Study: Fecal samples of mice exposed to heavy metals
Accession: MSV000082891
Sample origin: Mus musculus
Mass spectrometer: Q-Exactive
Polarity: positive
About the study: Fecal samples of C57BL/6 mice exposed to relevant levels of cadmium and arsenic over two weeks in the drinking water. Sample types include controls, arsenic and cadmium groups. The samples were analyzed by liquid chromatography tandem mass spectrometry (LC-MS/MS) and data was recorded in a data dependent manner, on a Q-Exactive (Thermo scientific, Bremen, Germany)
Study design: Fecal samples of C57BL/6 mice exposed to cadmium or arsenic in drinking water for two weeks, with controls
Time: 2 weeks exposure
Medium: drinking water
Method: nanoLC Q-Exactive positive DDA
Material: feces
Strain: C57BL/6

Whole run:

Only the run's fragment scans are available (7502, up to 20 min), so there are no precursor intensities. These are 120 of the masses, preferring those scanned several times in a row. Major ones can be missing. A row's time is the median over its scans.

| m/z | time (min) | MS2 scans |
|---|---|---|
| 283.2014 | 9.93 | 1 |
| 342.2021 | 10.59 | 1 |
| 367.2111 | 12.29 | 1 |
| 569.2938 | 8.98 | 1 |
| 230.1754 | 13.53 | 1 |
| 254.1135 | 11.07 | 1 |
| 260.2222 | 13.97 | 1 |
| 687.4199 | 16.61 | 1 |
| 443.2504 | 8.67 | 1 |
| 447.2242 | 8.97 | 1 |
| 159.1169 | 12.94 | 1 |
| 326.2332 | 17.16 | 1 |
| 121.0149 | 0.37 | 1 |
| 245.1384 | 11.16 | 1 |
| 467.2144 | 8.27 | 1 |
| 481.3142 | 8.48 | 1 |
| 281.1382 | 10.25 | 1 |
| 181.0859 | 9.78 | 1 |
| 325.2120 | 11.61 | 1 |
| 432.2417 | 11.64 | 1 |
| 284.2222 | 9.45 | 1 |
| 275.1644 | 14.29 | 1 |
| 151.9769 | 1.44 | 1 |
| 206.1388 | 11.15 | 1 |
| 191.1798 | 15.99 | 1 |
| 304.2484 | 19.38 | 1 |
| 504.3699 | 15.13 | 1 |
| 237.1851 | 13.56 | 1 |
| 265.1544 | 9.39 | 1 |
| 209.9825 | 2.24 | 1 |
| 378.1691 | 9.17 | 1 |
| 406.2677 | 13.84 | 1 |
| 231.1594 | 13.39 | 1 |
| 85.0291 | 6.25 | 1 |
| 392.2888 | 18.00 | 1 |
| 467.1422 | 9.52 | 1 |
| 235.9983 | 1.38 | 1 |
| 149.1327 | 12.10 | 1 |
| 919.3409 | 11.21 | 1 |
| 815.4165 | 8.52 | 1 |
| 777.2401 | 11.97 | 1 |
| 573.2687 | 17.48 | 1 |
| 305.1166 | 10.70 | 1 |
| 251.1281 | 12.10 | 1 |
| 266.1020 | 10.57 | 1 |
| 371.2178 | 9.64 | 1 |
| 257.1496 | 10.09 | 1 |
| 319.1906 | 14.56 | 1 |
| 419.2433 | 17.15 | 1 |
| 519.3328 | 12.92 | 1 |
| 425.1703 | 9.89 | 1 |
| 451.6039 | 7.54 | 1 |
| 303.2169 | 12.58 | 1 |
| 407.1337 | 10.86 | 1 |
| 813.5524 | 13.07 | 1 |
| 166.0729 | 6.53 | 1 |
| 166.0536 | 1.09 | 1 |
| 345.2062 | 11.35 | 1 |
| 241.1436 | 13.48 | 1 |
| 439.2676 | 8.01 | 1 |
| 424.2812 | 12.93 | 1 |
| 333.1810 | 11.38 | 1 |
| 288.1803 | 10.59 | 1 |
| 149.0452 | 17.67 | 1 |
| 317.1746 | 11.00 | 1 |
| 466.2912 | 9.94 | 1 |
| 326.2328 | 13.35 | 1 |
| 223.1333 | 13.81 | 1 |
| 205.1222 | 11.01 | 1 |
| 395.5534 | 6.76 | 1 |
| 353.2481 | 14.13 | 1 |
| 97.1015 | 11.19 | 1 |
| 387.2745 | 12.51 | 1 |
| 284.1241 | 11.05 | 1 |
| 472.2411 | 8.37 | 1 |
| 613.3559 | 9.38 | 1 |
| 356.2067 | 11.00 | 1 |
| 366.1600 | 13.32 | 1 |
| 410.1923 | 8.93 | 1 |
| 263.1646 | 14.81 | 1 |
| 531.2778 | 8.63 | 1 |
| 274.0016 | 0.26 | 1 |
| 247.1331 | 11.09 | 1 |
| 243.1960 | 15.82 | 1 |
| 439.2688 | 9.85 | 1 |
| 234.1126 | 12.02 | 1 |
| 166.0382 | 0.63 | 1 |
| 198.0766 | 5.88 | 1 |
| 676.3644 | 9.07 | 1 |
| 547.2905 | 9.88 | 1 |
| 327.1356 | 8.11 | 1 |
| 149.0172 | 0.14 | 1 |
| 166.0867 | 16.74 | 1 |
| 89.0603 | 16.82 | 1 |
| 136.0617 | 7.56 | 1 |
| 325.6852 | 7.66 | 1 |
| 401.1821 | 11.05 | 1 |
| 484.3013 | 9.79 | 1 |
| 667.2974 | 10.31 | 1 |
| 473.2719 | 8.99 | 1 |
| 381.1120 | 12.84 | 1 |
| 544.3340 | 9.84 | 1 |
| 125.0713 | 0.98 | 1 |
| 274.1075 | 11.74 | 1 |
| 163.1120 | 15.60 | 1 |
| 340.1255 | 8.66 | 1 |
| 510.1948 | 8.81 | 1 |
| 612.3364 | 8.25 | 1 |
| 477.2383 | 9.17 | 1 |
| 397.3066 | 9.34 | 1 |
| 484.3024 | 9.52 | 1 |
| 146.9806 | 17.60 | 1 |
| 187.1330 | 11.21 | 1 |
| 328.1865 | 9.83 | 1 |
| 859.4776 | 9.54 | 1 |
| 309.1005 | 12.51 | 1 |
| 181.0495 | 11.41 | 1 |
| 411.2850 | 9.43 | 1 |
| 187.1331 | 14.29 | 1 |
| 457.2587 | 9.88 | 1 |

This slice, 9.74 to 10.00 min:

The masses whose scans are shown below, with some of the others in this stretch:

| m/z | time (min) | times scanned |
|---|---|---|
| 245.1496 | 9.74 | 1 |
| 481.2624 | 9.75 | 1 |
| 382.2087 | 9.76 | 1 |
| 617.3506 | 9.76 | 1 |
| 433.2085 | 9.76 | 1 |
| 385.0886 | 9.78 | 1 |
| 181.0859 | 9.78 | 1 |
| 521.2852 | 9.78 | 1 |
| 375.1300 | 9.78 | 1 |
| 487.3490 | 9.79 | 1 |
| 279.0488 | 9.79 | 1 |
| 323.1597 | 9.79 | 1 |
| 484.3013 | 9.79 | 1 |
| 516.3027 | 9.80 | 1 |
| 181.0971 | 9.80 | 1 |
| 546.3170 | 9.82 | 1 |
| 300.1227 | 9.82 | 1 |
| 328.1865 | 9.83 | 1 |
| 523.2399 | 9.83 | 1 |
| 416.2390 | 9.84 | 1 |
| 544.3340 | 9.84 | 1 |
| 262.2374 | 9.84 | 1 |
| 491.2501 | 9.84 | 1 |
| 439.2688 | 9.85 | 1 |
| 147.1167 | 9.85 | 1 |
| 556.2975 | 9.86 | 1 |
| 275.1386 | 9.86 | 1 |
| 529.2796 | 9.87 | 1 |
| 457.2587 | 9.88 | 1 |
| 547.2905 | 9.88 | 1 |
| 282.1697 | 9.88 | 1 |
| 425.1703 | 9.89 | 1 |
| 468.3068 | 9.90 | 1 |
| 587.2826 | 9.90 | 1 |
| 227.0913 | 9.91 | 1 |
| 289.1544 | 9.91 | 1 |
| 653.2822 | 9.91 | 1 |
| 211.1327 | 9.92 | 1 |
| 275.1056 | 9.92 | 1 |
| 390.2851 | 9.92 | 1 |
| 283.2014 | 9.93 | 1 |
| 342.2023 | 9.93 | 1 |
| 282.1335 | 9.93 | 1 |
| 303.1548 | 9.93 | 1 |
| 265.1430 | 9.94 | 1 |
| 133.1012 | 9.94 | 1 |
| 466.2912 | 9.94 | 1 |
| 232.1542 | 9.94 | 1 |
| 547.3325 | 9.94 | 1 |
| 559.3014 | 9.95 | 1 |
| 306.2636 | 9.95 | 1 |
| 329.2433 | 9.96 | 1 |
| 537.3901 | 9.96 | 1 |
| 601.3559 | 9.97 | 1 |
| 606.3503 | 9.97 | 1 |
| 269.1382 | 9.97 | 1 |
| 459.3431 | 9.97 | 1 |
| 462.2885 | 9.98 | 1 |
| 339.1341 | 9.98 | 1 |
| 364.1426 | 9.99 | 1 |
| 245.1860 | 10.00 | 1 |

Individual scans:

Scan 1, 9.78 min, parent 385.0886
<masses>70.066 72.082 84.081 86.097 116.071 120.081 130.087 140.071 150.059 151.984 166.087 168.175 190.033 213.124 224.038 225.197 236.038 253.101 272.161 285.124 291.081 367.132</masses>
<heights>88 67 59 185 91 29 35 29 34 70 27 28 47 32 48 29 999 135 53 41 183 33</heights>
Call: Small ions: 116.071 C5H10NO2+, 86.097 C5H12N+, 84.081 C5H10N+, 72.082 C4H10N+, 70.066 C4H8N+. Commonly read as 86.097 (leucine or isoleucine immonium), though other structures fit. Candidate ion formulas, none certain: C16H21N2O5S2+, score 0.28. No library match.

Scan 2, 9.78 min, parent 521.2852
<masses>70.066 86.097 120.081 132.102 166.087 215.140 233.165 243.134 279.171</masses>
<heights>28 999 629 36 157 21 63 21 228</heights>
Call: Small ions: 120.081 C8H10N+, 86.097 C5H12N+. Commonly read as 120.081 (phenylalanine immonium), 86.097 (leucine or isoleucine immonium), though other structures fit. Candidate ion formulas, none certain: C27H41N2O8+, score 0.18. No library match.

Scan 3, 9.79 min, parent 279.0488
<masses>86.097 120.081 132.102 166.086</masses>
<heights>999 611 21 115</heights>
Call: Candidate ion formulas, none certain: C13H16BrN2+, score 0.23; C11H17Cl2N2S+, score 0.17. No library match.

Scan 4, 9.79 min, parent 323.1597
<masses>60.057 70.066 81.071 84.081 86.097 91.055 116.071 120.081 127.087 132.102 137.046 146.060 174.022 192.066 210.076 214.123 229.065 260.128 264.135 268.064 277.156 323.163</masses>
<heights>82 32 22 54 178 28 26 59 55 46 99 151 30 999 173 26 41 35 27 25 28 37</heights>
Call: Likely formula C16H22N2O5 ([M+H]+, ion C16H23N2O5+). Confidence 0.93.
Fragment ions:
- 84.081 C5H10N+
- 86.097 C5H12N+
- 120.081 C8H10N+
- 127.087 C6H11N2O+
- 132.102 C6H14NO2+
- 146.060 C9H8NO+
- 192.066 C10H10NO3+
- 210.076 C10H12NO4+
- 323.163 C16H23N2O5+ precursor

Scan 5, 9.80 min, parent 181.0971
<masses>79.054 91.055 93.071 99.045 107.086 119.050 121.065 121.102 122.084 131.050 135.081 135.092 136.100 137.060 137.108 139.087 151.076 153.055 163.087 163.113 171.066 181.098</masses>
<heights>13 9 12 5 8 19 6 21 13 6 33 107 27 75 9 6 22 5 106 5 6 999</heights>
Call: Ion formula C9H13N2O2+; adduct and structure open. Confidence 0.99.
Fragment ions:
- 79.054 C6H7+
- 91.055 C7H7+ (C2H6N2O2 lost)
- 93.071 C7H9+ (C2H4N2O2 lost)
- 99.045 C5H7O2+ (C4H6N2 lost)
- 107.086 C8H11+ (CH2N2O2 lost)
- 119.050 C8H7O+ (CH6N2O lost)
- 121.065 C8H9O+ (CH4N2O lost)
- 122.084 C7H10N2+•
- 135.092 C8H11N2+ (CH2O2 lost)
- 136.100 C8H12N2+•
- 137.060 C8H9O2+ (CH4N2 lost)
- 137.108 C8H13N2+ (CO2 lost)
- 139.087 C7H11N2O+ (C2H2O lost)
- 163.087 C9H11N2O+ (H2O lost)
- 181.098 C9H13N2O2+ precursor

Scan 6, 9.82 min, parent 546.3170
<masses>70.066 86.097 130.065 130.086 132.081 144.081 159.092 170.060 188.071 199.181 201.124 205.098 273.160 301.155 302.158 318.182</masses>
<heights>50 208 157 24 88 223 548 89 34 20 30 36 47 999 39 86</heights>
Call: Small ions: 159.092 C10H11N2+, 144.081 C10H10N+, 132.081 C9H10N+, 130.065 C9H8N+, 86.097 C5H12N+. Commonly read as 159.092 (tryptophan immonium), 130.065 (indole methylene), 86.097 (leucine or isoleucine immonium), though other structures fit. Candidate ion formulas, none certain: C29H44N3O7+, score 0.10. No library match.

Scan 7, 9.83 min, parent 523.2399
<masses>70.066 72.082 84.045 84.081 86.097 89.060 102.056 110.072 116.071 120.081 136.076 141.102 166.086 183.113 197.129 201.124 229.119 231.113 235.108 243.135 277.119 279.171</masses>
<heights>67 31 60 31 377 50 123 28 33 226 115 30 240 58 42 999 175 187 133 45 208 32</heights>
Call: Ion formula C24H35N4O9+; adduct and structure open. Confidence 1.00.
Fragment ions:
- 70.066 C4H8N+
- 84.045 C4H6NO+
- 86.097 C5H12N+
- 89.060 C4H9O2+
- 102.056 C4H8NO2+
- 120.081 C8H10N+
- 136.076 C8H10NO+
- 166.086 C9H12NO2+
- 183.113 C9H15N2O2+
- 197.129 C10H17N2O2+
- 201.124 C9H17N2O3+
- 229.119 C10H17N2O4+
- 231.113 C13H15N2O2+
- 235.108 C12H15N2O3+
- 243.135 C11H19N2O4+
- 277.119 C14H17N2O4+

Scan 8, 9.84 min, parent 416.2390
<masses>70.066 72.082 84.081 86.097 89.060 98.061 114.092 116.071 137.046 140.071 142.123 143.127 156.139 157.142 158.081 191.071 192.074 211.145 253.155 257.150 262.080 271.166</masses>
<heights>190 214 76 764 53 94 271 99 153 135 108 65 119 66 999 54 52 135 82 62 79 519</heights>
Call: Small ions: 116.071 C5H10NO2+, 98.061 C5H8NO+, 89.060 C4H9O2+, 86.097 C5H12N+, 84.081 C5H10N+, 72.082 C4H10N+, 70.066 C4H8N+. Commonly read as 86.097 (leucine or isoleucine immonium), 70.066 (proline immonium), though other structures fit. Candidate ion formulas, none certain: C19H34N3O7+, score 0.23. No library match.

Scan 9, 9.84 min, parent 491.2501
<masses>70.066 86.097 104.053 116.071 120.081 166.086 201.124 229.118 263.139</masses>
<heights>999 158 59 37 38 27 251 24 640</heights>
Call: Ion formula C24H35N4O7+; adduct and structure open. Confidence 1.00.
Fragment ions:
- 70.066 C4H8N+
- 86.097 C5H12N+
- 201.124 C9H17N2O3+
- 263.139 C14H19N2O3+

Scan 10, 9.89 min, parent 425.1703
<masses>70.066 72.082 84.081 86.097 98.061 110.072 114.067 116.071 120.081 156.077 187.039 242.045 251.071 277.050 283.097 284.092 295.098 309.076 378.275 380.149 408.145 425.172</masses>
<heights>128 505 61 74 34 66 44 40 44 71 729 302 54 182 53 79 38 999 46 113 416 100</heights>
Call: Likely formula C23H24N2O6 ([M+H]+, ion C23H25N2O6+). Confidence 0.83.
Fragment ions:
- 70.066 C4H8N+
- 72.082 C4H10N+
- 84.081 C5H10N+
- 86.097 C5H12N+
- 116.071 C5H10NO2+
- 120.081 C8H10N+
- 187.039 C11H7O3+
- 242.045 C13H8NO4+
- 251.071 C16H11O3+
- 277.050 C17H9O4+
- 283.097 C17H15O4+
- 284.092 C16H14NO4+
- 309.076 C18H13O5+
- 380.149 C22H22NO5+ (CH3NO lost)
- 408.145 C23H22NO6+ (NH3 lost)
- 425.172 C23H25N2O6+ precursor

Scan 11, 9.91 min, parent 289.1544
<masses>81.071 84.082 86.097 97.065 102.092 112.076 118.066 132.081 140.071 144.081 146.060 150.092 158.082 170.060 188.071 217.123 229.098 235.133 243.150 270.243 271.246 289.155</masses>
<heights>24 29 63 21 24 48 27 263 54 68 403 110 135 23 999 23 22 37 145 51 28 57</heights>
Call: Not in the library, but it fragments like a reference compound (CC(O)CNC(Cc1c[nH]c2ccccc12)C(=O)O) offset by +26.0157 = +C2H2. That gives C16H20N2O3 ([M+H]+). Most simply C2H2 more (two carbons and a double bond), position undetermined. The formula is firmer than the structure.
Fragment ions:
- 112.076 C6H10NO+
- 118.066 C8H8N+
- 132.081 C9H10N+
- 140.071 C7H10NO2+
- 144.081 C10H10N+
- 146.060 C9H8NO+
- 158.082 C7H12NO3+
- 170.060 C11H8NO+
- 188.071 C11H10NO2+
- 243.150 C15H19N2O+ (CH2O2 lost)
- 289.155 C16H21N2O3+ precursor

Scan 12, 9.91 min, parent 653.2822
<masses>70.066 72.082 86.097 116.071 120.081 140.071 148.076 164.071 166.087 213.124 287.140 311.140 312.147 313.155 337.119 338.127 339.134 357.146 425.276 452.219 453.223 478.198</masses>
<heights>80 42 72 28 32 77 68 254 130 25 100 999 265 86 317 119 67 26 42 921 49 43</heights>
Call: Ion C36H40F3N2O6+; neutral C36H39F3N2O6, RDBE 17; structure open.
Fragment ions:
- 70.066 C4H8N+
- 72.082 C4H10N+
- 86.097 C5H12N+
- 140.071 C7H10NO2+
- 148.076 C9H10NO+
- 164.071 C9H10NO2+
- 166.087 C9H12NO2+
- 287.140 C16H19N2O3+
- 312.147 C15H22NO6+

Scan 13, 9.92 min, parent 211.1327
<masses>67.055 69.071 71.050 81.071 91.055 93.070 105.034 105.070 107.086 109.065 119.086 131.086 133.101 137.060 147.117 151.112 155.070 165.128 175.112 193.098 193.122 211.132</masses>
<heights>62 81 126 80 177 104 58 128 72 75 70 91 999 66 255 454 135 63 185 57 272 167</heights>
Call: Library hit: Jasmonic acid; C12H18O3; [M+H]+; CCC=CCC1C(=O)CCC1CC(=O)O.
Fragment ions:
- 67.055 C5H7+
- 69.071 C5H9+ (piece *CC=CCC)
- 71.050 C4H7O+
- 81.071 C6H9+
- 91.055 C7H7+
- 93.070 C7H9+
- 105.070 C8H9+
- 107.086 C8H11+
- 109.065 C7H9O+
- 119.086 C9H11+ (C3H8O3 lost)
- 131.086 C10H11+
- 133.101 C10H13+ (C2H6O3 lost)
- 137.060 C8H9O2+ (C4H10O lost)
- 147.117 C11H15+ (CH2O2 + H2O lost)
- 151.112 C10H15O+ (piece *C1CCC(=O)C1CC=CCC)
- 155.070 C8H11O3+ (piece *CC1C(=O)CCC1CC(=O)O)
- 165.128 C11H17O+ (CH2O2 lost)
- 175.112 C12H15O+ (2 H2O lost)
- 193.122 C12H17O2+ (H2O lost)
- 211.132 C12H19O3+ precursor

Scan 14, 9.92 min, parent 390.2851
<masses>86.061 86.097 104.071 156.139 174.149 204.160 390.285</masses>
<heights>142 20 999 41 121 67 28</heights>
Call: Tentative composition C20H40NO6+. Another ion of the same compound would help confirm this. Confidence 0.69.
Fragment ions:
- 86.061 C4H8NO+
- 104.071 C4H10NO2+
- 156.139 C9H18NO+
- 174.149 C9H20NO2+
- 204.160 C10H22NO3+
- 390.285 C20H40NO6+ precursor

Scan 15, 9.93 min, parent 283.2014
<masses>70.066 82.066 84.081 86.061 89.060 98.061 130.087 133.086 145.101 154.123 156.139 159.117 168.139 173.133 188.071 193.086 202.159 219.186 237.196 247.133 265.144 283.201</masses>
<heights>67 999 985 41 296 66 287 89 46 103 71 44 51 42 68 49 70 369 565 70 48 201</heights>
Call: Ion formula C15H27N2O3+; adduct and structure open. Confidence 0.96. Likely class: Carboxylic acids and derivatives.
Fragment ions:
- 70.066 C4H8N+
- 82.066 C5H8N+
- 84.081 C5H10N+
- 86.061 C4H8NO+
- 98.061 C5H8NO+
- 130.087 C6H12NO2+
- 145.101 C11H13+
- 154.123 C9H16NO+
- 156.139 C9H18NO+
- 159.117 C12H15+
- 168.139 C10H18NO+
- 173.133 C13H17+
- 202.159 C14H20N+
- 219.186 C14H23N2+ (CH2O2 + H2O lost)
- 237.196 C14H25N2O+ (CH2O2 lost)
- 283.201 C15H27N2O3+ precursor

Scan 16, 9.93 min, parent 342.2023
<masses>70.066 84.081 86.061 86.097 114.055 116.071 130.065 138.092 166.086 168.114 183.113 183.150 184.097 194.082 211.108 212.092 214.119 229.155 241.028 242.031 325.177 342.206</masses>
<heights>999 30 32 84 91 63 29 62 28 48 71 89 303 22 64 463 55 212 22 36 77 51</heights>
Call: Ion formula C16H28N3O5+; adduct and structure open. Confidence 0.99. Likely class: Carboxylic acids and derivatives.
Fragment ions:
- 70.066 C4H8N+
- 86.097 C5H12N+
- 114.055 C5H8NO2+
- 116.071 C5H10NO2+
- 138.092 C8H12NO+
- 168.114 C8H14N3O+
- 183.113 C9H15N2O2+
- 183.150 C10H19N2O+
- 184.097 C9H14NO3+
- 211.108 C10H15N2O3+
- 212.092 C10H14NO4+
- 214.119 C9H16N3O3+
- 229.155 C11H21N2O3+
- 325.177 C16H25N2O5+ (NH3 lost)
- 342.206 C16H28N3O5+ precursor

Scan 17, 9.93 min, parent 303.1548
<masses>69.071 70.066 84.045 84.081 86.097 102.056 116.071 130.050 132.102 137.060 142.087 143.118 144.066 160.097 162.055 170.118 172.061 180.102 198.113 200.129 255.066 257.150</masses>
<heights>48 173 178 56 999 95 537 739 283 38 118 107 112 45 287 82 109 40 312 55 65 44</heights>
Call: Likely formula C13H22N2O6 ([M+H]+, ion C13H23N2O6+). Confidence 0.92.
Chance of each structure for C13H22N2O6 [M+H]+:
- CC(=O)NC(CCC(=O)NC(CC(C)C)C(=O)O)C(=O)O (in silico): 19%
- something else: 81%
Fragment ions:
- 69.071 C5H9+
- 70.066 C4H8N+
- 84.045 C4H6NO+
- 84.081 C5H10N+
- 86.097 C5H12N+
- 102.056 C4H8NO2+
- 116.071 C5H10NO2+
- 130.050 C5H8NO3+
- 132.102 C6H14NO2+
- 142.087 C7H12NO2+
- 143.118 C7H15N2O+
- 144.066 C6H10NO3+
- 160.097 C7H14NO3+
- 162.055 C9H8NO2+
- 170.118 C9H16NO2+
- 172.061 C7H10NO4+
- 198.113 C10H16NO3+
- 200.129 C10H18NO3+
- 257.150 C12H21N2O4+ (CH2O2 lost)

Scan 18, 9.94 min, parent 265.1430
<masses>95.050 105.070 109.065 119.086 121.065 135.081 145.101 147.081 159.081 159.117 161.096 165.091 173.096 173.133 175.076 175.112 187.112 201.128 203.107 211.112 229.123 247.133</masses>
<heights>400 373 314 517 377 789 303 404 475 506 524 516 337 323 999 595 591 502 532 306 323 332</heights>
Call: Ion formula C15H21O4+; adduct and structure open. Confidence 1.00.
Fragment ions:
- 95.050 C6H7O+
- 105.070 C8H9+
- 109.065 C7H9O+
- 119.086 C9H11+
- 121.065 C8H9O+
- 135.081 C9H11O+
- 145.101 C11H13+
- 147.081 C10H11O+
- 159.081 C11H11O+
- 159.117 C12H15+
- 161.096 C11H13O+
- 165.091 C10H13O2+
- 173.096 C12H13O+ (C3H8O3 lost)
- 173.133 C13H17+ (C2H4O4 lost)
- 175.076 C11H11O2+ (C4H10O2 lost)
- 175.112 C12H15O+ (C3H6O3 lost)
- 187.112 C13H15O+ (C2H6O3 lost)
- 201.128 C14H17O+ (CH2O2 + H2O lost)
- 203.107 C13H15O2+ (C2H6O2 lost)
- 211.112 C15H15O+ (3 H2O lost)
- 229.123 C15H17O2+ (2 H2O lost)
- 247.133 C15H19O3+ (H2O lost)

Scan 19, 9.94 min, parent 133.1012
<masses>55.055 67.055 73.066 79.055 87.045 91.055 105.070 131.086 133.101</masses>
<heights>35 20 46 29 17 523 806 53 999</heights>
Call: Ion formula C10H13+; adduct and structure open. Confidence 1.00.
Fragment ions:
- 55.055 C4H7+ (C6H6 lost)
- 91.055 C7H7+ (C3H6 lost)
- 105.070 C8H9+ (C2H4 lost)
- 133.101 C10H13+ precursor

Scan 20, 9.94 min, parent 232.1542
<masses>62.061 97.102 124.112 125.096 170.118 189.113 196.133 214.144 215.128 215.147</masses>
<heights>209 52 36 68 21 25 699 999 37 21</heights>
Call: Ion formula C11H22NO4+; adduct and structure open. Confidence 1.00.
Fragment ions:
- 62.061 C2H8NO+
- 97.102 C7H13+
- 125.096 C8H13O+
- 196.133 C11H18NO2+ (2 H2O lost)
- 214.144 C11H20NO3+ (H2O lost)

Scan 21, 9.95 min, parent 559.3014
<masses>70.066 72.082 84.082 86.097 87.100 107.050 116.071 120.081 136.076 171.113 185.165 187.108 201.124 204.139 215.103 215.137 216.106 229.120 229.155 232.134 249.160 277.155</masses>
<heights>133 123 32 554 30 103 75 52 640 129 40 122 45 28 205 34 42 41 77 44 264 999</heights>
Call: Small ions: 120.081 C8H10N+, 116.071 C5H10NO2+, 86.097 C5H12N+, 72.082 C4H10N+, 70.066 C4H8N+. Commonly read as 86.097 (leucine or isoleucine immonium), though other structures fit. Candidate ion formulas, none certain: C30H43N2O8+, score 0.28. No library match.

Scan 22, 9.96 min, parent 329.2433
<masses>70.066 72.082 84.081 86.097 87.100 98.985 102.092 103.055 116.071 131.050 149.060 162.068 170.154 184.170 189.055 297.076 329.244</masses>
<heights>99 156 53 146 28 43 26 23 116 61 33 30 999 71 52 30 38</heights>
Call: Tentative composition C17H33N2O4+. Confidence 0.63.
Fragment ions:
- 70.066 C4H8N+
- 72.082 C4H10N+
- 84.081 C5H10N+
- 86.097 C5H12N+
- 116.071 C5H10NO2+
- 131.050 C9H7O+
- 170.154 C10H20NO+
- 184.170 C11H22NO+
- 329.244 C17H33N2O4+ precursor

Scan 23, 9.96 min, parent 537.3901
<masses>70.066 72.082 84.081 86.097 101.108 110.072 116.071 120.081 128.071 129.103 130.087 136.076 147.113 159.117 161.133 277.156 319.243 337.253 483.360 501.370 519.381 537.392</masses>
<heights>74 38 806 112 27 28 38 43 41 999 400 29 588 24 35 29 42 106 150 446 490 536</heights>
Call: Likely formula C30H52N2O6 ([M+H]+, ion C30H53N2O6+). Confidence 0.96.
Chance of each structure for C30H52N2O6 [M+H]+:
- Lys-bMCA, CC(CCC(=O)NC(CCCCN)C(=O)O)C1CCC2C3C(O)C(O)C4CC(O)CCC4(C)C3CCC12C (in silico): 7%
- Lys-CA, CC(CCC(=O)NC(CCCCN)C(=O)O)C1CCC2C3C(O)CC4CC(O)CCC4(C)C3CC(O)C12C: 5%
- something else: 88%
Fragment ions:
- 70.066 C4H8N+
- 84.081 C5H10N+
- 86.097 C5H12N+
- 120.081 C8H10N+
- 128.071 C6H10NO2+
- 129.103 C6H13N2O+
- 130.087 C6H12NO2+
- 147.113 C6H15N2O2+
- 483.360 C30H47N2O3+ (3 H2O lost)
- 501.370 C30H49N2O4+ (2 H2O lost)
- 519.381 C30H51N2O5+ (H2O lost)
- 537.392 C30H53N2O6+ precursor

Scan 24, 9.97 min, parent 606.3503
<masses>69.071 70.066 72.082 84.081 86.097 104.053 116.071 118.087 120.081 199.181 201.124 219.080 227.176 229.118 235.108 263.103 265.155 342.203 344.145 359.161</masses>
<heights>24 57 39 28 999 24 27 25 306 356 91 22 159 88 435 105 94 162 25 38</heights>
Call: Likely formula C30H47N5O8 ([M+H]+, ion C30H48N5O8+). Confidence 0.80.
Chance of each structure for C30H47N5O8 [M+H]+:
- CCC(C)C(NC(=O)C(N)CC(C)C)C(=O)NC(Cc1ccccc1)C(=O)NC(CC(=O)O)C(=O)NC(C(=O)O)C(C)C (in silico): 11%
- something else: 89%
Fragment ions:
- 70.066 C4H8N+
- 86.097 C5H12N+
- 120.081 C8H10N+
- 199.181 C11H23N2O+
- 201.124 C9H17N2O3+
- 227.176 C12H23N2O2+
- 229.118 C10H17N2O4+
- 235.108 C12H15N2O3+
- 263.103 C13H15N2O4+
- 265.155 C14H21N2O3+
- 342.203 C16H28N3O5+

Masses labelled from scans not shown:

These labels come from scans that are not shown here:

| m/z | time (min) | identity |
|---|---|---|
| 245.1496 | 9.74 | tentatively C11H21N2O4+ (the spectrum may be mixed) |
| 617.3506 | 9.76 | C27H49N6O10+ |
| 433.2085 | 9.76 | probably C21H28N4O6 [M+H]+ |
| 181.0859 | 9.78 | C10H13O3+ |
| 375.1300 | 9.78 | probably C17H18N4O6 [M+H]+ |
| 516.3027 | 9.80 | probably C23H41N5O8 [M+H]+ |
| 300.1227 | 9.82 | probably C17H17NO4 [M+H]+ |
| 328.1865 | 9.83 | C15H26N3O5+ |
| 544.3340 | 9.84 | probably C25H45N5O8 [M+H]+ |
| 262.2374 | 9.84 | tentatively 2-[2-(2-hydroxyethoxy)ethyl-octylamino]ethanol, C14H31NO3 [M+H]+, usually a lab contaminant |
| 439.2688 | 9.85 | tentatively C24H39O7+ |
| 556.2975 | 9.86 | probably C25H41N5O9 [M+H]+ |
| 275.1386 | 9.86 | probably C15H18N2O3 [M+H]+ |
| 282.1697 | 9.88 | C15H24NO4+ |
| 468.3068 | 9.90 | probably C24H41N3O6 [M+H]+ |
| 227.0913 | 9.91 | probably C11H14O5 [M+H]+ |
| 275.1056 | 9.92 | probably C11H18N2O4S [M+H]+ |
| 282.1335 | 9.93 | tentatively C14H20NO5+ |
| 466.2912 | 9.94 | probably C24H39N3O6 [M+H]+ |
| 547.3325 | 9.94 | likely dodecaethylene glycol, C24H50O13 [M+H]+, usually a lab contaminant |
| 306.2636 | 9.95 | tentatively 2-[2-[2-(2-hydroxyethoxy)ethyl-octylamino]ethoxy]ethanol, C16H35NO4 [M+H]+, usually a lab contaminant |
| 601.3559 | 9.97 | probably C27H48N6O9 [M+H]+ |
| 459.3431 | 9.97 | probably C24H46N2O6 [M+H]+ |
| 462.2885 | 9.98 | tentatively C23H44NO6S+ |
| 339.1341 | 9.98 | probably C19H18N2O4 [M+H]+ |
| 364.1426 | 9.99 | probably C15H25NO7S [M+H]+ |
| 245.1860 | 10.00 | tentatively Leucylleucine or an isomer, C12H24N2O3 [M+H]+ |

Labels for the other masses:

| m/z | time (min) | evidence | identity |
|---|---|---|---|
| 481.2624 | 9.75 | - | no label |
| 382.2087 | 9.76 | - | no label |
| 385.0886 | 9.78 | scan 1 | no label |
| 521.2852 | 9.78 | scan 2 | no label |
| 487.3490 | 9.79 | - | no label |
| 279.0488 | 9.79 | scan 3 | no label |
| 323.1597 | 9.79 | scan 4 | probably C16H22N2O5 [M+H]+ |
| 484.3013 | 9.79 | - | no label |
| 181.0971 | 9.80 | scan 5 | C9H13N2O2+ |
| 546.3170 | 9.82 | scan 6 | no label |
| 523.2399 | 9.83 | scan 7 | C24H35N4O9+ |
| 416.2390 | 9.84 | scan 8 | no label |
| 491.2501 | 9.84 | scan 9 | C24H35N4O7+ |
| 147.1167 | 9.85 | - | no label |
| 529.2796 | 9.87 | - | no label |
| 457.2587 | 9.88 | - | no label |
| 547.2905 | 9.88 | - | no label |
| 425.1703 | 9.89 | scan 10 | probably C23H24N2O6 [M+H]+ |
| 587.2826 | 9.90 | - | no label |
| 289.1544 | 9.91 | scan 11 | probably C16H20N2O3 [M+H]+ |
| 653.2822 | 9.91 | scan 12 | C36H40F3N2O6+ |
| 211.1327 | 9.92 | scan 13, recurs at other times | putatively Jasmonic acid, C12H18O3 [M+H]+ (perhaps background, or a peak's tail) |
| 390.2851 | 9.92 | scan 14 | tentatively C20H40NO6+ |
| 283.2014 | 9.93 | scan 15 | C15H27N2O3+ |
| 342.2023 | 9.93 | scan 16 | C16H28N3O5+ |
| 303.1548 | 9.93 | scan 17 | probably C13H22N2O6 [M+H]+ |
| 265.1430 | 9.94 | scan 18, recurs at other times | C15H21O4+ (perhaps background, or a peak's tail) |
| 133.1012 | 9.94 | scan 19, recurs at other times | C10H13+ (perhaps background, or a peak's tail) |
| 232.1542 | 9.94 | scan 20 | C11H22NO4+ |
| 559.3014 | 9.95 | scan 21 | no label |
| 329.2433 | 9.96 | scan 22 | tentatively C17H33N2O4+ |
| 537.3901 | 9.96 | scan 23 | probably C30H52N2O6 [M+H]+ |
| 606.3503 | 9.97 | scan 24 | probably C30H47N5O8 [M+H]+ |
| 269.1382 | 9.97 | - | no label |